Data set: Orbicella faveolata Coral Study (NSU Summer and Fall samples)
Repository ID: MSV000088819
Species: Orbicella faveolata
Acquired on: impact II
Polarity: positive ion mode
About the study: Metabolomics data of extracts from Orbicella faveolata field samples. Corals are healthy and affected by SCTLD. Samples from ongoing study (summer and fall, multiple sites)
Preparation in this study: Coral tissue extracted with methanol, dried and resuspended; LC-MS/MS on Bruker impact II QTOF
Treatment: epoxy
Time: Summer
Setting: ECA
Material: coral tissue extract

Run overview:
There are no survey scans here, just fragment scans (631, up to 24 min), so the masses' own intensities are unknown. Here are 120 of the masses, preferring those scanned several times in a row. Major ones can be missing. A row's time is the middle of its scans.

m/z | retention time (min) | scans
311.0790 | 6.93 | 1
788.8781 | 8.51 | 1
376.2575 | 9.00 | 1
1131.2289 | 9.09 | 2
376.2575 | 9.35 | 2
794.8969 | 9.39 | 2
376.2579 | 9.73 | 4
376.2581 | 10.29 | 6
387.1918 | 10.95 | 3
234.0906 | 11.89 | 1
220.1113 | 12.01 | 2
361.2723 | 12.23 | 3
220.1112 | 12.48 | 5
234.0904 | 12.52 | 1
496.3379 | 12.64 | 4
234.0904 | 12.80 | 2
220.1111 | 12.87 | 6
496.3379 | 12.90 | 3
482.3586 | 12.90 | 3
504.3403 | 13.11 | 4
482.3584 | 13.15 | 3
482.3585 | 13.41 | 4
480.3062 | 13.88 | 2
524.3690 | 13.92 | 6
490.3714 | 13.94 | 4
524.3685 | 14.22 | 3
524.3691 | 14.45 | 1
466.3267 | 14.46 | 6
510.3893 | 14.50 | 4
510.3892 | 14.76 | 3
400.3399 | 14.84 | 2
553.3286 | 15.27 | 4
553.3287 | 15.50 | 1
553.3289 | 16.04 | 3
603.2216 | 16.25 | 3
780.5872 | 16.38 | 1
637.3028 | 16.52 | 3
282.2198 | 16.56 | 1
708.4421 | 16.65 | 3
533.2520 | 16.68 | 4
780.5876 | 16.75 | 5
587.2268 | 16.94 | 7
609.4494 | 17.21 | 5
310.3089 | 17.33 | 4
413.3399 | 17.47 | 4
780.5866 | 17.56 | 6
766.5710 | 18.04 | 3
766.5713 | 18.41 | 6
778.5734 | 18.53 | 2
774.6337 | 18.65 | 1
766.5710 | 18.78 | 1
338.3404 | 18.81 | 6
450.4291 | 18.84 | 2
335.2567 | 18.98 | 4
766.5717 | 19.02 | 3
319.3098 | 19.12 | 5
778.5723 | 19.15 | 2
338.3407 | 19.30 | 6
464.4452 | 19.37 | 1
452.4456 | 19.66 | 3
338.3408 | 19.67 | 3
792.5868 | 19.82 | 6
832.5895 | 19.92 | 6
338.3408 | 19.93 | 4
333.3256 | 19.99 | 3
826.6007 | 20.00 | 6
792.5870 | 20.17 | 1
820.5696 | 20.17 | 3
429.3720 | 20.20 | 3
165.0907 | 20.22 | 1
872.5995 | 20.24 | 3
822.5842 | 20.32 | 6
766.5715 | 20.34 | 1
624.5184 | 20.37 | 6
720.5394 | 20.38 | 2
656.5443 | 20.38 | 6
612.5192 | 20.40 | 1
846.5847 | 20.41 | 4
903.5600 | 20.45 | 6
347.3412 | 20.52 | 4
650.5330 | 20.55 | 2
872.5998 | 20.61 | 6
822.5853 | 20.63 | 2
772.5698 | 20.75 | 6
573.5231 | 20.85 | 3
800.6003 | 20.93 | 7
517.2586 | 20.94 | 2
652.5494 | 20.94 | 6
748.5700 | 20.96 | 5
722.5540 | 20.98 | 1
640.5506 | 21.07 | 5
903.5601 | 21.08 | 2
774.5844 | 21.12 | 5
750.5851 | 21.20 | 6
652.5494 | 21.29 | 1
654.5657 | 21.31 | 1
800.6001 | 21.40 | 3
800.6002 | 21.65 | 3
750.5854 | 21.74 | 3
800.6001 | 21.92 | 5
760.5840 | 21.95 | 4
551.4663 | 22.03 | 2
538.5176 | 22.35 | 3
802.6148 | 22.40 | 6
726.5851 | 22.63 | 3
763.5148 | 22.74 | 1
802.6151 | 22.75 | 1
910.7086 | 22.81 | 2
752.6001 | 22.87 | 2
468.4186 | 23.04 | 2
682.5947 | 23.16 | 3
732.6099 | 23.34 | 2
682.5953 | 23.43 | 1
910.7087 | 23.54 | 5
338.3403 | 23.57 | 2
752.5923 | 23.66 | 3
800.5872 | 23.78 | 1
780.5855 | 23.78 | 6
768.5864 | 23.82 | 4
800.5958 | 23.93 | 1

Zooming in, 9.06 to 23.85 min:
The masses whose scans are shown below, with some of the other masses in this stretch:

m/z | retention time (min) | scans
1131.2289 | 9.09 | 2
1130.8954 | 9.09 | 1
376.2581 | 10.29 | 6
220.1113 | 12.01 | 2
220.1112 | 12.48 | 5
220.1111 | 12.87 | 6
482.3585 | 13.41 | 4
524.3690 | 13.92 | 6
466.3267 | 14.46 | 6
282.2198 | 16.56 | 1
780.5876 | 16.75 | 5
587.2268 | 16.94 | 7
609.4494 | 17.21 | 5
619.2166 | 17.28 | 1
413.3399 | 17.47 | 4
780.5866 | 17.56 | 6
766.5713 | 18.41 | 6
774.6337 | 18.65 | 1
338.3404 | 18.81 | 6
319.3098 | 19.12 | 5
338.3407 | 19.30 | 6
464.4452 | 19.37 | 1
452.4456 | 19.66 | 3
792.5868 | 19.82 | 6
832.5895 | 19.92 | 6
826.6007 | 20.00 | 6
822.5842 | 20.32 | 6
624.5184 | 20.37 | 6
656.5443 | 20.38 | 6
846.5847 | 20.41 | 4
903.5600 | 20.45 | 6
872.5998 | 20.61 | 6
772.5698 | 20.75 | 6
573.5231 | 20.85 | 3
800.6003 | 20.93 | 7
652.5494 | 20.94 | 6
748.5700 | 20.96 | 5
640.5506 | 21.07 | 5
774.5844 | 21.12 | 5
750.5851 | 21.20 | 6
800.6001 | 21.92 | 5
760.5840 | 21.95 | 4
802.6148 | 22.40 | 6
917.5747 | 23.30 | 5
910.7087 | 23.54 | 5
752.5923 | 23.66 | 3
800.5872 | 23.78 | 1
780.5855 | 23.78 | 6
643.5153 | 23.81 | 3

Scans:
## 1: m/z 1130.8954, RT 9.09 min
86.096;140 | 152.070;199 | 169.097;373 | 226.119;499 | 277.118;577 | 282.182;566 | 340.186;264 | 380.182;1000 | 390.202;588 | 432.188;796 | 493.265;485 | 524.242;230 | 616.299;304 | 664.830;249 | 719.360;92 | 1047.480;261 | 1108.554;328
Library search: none. No confident formula. By mass alone: 169.097 C8H13N2O2+, 152.070 C8H10NO2+, 86.096 C5H12N+.

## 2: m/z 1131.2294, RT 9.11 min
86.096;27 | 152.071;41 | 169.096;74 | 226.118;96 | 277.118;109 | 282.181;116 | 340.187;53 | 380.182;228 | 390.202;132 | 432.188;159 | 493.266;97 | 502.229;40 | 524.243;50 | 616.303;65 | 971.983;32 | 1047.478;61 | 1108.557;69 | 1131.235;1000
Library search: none. No confident formula. By mass alone: 152.071 C8H10NO2+, 86.096 C5H12N+.

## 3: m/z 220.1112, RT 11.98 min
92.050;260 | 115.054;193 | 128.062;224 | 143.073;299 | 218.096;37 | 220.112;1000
Likely N-phenyl-2H-naphthalen-1-imine, C1=Cc2ccccc2C(=Nc2ccccc2)C1 (C16H13N, [M+H]+). Likely class: Naphthalenes.
Candidates for C16H13N [M+H]+, with the chance of each: N-phenyl-2H-naphthalen-1-imine, C1=Cc2ccccc2C(=Nc2ccccc2)C1, p=0.72 | N-phenyl-1H-naphthalen-2-imine, C1=Cc2ccccc2CC1=Nc1ccccc1, p=0.06 | something else, p=0.22
Assigned peaks: 92.050: C6H6N+ | 115.054: C9H7+ | 128.062: C10H8+• | 143.073: C10H9N+• | 220.112: precursor

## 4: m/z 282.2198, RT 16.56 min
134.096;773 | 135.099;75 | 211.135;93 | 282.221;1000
[M+H]+ of C20H27N; best candidate, uncertain: N-phenyl-4-(2,4,4-trimethylpentan-2-yl)aniline, CC(C)(C)CC(C)(C)c1ccc(Nc2ccccc2)cc1.
Candidates for C20H27N [M+H]+, with the chance of each: N-phenyl-4-(2,4,4-trimethylpentan-2-yl)aniline, CC(C)(C)CC(C)(C)c1ccc(Nc2ccccc2)cc1, p=0.58 | DBDPA, CC(C)(C)c1ccc(Nc2ccc(C(C)(C)C)cc2)cc1, p=0.10 | 4-(2-methylheptan-2-yl)-N-phenylaniline, CCCCCC(C)(C)c1ccc(Nc2ccccc2)cc1, p=0.06 | something else, p=0.26
Assigned peaks: 134.096: C9H12N+ | 211.135: C15H17N+• | 282.221: precursor

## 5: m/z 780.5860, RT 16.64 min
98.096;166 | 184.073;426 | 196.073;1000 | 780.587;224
Ion formula probably C45H83NO7P+.
Assigned peaks: 98.096: C6H12N+ | 184.073: C5H15NO4P+ | 196.073: C6H15NO4P+ | 780.587: precursor

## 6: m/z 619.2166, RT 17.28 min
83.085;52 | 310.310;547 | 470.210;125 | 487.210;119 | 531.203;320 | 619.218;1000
Ion formula probably C31H44BrN2O4S+.

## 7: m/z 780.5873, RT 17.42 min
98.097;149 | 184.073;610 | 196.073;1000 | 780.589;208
Ion formula probably C45H83NO7P+. Likely class: Glycerophospholipids.
Assigned peaks: 98.097: C6H12N+ | 184.073: C5H15NO4P+ | 196.073: C6H15NO4P+ | 780.589: precursor

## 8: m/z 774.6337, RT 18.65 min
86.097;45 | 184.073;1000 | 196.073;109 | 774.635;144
C44H89NO7P+; most likely C44H88NO7P as [M+H]+. No structure assigned. Likely class: Glycerophospholipids.
Assigned peaks: 86.097: C5H12N+ | 184.073: C5H15NO4P+ | 196.073: C6H15NO4P+ | 774.635: precursor

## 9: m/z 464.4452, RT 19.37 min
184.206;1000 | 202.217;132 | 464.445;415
Ion formula probably C30H58NO2+.
Candidates for C30H57NO2 [M+H]+, with the chance of each: CCCCCC=CCC=CCCCCCCCC(=O)OCCCCCCCCCCCCN (in silico), p=0.10 | something else, p=0.90
Assigned peaks: 184.206: C12H26N+ | 202.217: C12H28NO+ | 464.445: precursor

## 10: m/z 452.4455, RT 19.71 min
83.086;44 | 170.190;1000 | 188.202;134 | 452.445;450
Ion formula probably C29H58NO2+.
Assigned peaks: 83.086: C6H11+ | 170.190: C11H24N+ | 188.202: C11H26NO+ | 452.445: precursor

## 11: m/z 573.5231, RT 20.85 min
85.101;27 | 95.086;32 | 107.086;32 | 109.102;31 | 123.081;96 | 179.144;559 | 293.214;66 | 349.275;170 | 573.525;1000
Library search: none. No confident formula. By mass alone: 107.086 C8H11+, 95.086 C7H11+.

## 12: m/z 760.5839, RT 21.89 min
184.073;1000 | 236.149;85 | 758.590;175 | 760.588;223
Ion formula probably C42H83NO8P+. This scan alone may not settle the call.
Assigned peaks: 184.073: C5H15NO4P+ | 236.149: C10H22NO5+ | 760.588: precursor

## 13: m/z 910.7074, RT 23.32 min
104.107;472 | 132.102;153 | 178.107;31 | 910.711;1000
Ion formula probably C56H96NO8+.
Assigned peaks: 104.107: C5H14NO+ | 132.102: C6H14NO2+ | 178.107: C7H16NO4+ | 910.711: precursor

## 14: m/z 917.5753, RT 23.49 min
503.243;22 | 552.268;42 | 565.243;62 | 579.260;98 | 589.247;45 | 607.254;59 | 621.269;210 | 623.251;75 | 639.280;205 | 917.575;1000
Ion formula probably C56H77N4O7+.
Candidates for C56H76N4O7 [M+H]+, with the chance of each: C=Cc1c(C)c2cc3nc(c4c5nc(cc6[nH]c(cc1[nH]2)c(C)c6CC)C(C)=C5C(=O)OC4(OC)C(=O)OC)C(CCC(=O)OCC=C(C)CCCC(C)CCCC(C)CCCC(C)C)C3C, p=0.11 | C=Cc1c2[nH]c(c1C)C=C1N=C(C(=C(O)C(=O)OC)C3=NC(=CC4=NC(=C2)C(C)=C4CC)C(C)=C3C(=O)OC)C(CCC(=O)OCC=C(C)CCCC(C)CCCC(C)CCCC(C)C)C1C, p=0.05 | something else, p=0.84
Assigned peaks: 552.268: C30H38N3O7+ | 565.243: C33H33N4O5+ | 579.260: C34H35N4O5+ | 607.254: C35H35N4O6+ | 621.269: C36H37N4O6+ | 623.251: C35H35N4O7+ | 639.280: C36H39N4O7+ | 917.575: precursor

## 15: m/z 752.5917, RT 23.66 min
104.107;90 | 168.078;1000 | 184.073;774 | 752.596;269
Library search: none. Ranked ion formulas (unconfirmed): C44H83NO6P+, score 0.82. Top candidate: [M+H]+ of C44H82NO6P. Under C44H83NO6P+: assigned product ions: 184.073 C5H15NO4P+, 168.078 C5H15NO3P+, 104.107 C5H14NO+.

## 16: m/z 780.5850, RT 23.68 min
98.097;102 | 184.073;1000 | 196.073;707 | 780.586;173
Ion formula probably C45H83NO7P+. Likely class: Glycerophospholipids.
Assigned peaks: 98.097: C6H12N+ | 184.073: C5H15NO4P+ | 196.073: C6H15NO4P+ | 780.586: precursor

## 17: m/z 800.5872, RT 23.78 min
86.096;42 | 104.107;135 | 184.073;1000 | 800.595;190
Ion formula probably C43H83N3O8P+. This ion alone may not settle the call.
Assigned peaks: 86.096: C5H12N+ | 104.107: C5H14NO+ | 184.073: C5H15NO4P+ | 800.595: precursor

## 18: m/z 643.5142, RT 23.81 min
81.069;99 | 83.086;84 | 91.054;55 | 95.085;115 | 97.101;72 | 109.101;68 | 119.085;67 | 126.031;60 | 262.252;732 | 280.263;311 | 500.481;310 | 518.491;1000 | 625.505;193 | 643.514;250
C36H72N2O5P+; most likely C36H71N2O5P as [M+H]+. No structure assigned.
Candidates for C36H71N2O5P [M+H]+, with the chance of each: CCCCCCCCCC=CCCC=CC(O)C(COP(=O)(O)CCN)NC(=O)CCCCCCCCCCCCCCC, p=0.35 | something else, p=0.65
Assigned peaks: 81.069: C6H9+ | 83.086: C6H11+ | 91.054: C7H7+ | 95.085: C7H11+ | 97.101: C7H13+ | 109.101: C8H13+ | 119.085: C9H11+ | 126.031: C2H9NO3P+ | 262.252: C18H32N+ | 280.263: C18H34NO+ | 500.481: C34H62NO+ | 518.491: C34H64NO2+ | 625.505: C36H70N2O4P+ | 643.514: precursor

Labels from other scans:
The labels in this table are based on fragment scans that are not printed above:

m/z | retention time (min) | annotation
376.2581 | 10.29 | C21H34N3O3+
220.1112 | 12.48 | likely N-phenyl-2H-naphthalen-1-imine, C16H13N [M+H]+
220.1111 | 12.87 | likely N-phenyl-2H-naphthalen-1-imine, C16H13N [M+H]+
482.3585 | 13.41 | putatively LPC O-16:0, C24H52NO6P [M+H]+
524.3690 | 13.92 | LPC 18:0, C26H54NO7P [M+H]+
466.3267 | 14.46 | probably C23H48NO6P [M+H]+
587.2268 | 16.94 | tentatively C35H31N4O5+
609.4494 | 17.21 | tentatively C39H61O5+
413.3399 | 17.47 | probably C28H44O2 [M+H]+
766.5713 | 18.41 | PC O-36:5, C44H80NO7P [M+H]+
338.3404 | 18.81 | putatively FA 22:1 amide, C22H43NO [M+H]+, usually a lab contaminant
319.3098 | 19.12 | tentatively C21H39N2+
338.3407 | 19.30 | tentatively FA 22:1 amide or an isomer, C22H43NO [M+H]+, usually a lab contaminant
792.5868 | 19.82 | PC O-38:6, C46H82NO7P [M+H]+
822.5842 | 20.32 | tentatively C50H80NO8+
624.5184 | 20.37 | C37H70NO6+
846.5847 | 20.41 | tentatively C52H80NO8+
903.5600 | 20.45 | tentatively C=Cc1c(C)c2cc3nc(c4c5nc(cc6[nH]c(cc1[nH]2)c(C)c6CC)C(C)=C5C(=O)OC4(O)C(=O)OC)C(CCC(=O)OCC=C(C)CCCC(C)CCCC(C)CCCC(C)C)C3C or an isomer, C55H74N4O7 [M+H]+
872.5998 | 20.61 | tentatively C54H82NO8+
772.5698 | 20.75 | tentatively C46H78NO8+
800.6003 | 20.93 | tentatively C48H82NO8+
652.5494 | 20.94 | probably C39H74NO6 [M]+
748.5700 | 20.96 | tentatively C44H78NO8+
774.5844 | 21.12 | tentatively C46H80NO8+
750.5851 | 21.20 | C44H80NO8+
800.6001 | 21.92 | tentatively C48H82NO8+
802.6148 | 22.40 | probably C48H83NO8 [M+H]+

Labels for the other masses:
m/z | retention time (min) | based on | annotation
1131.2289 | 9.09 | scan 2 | unlabelled
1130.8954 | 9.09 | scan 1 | unlabelled
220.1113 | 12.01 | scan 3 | likely N-phenyl-2H-naphthalen-1-imine, C16H13N [M+H]+
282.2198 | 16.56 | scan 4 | tentatively N-phenyl-4-(2,4,4-trimethylpentan-2-yl)aniline, C20H27N [M+H]+, usually a lab contaminant
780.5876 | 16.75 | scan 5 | tentatively C45H83NO7P+
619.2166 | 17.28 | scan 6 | tentatively C31H44BrN2O4S+
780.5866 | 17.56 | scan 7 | tentatively C45H83NO7P+
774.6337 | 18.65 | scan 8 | probably C44H88NO7P [M+H]+
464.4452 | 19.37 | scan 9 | tentatively C30H58NO2+
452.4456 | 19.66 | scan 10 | tentatively C29H58NO2+
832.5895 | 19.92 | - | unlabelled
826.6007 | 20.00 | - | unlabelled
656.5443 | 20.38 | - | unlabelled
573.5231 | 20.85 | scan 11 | unlabelled
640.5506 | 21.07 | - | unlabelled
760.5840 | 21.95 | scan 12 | tentatively C42H83NO8P+
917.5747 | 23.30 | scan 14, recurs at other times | tentatively C56H77N4O7+ (perhaps background, or a peak's tail)
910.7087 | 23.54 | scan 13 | tentatively C56H96NO8+
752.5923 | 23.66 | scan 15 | unlabelled
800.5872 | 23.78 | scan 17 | tentatively C43H83N3O8P+
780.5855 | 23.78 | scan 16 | tentatively C45H83NO7P+
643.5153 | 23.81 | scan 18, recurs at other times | probably C36H71N2O5P [M+H]+ (perhaps background, or a peak's tail)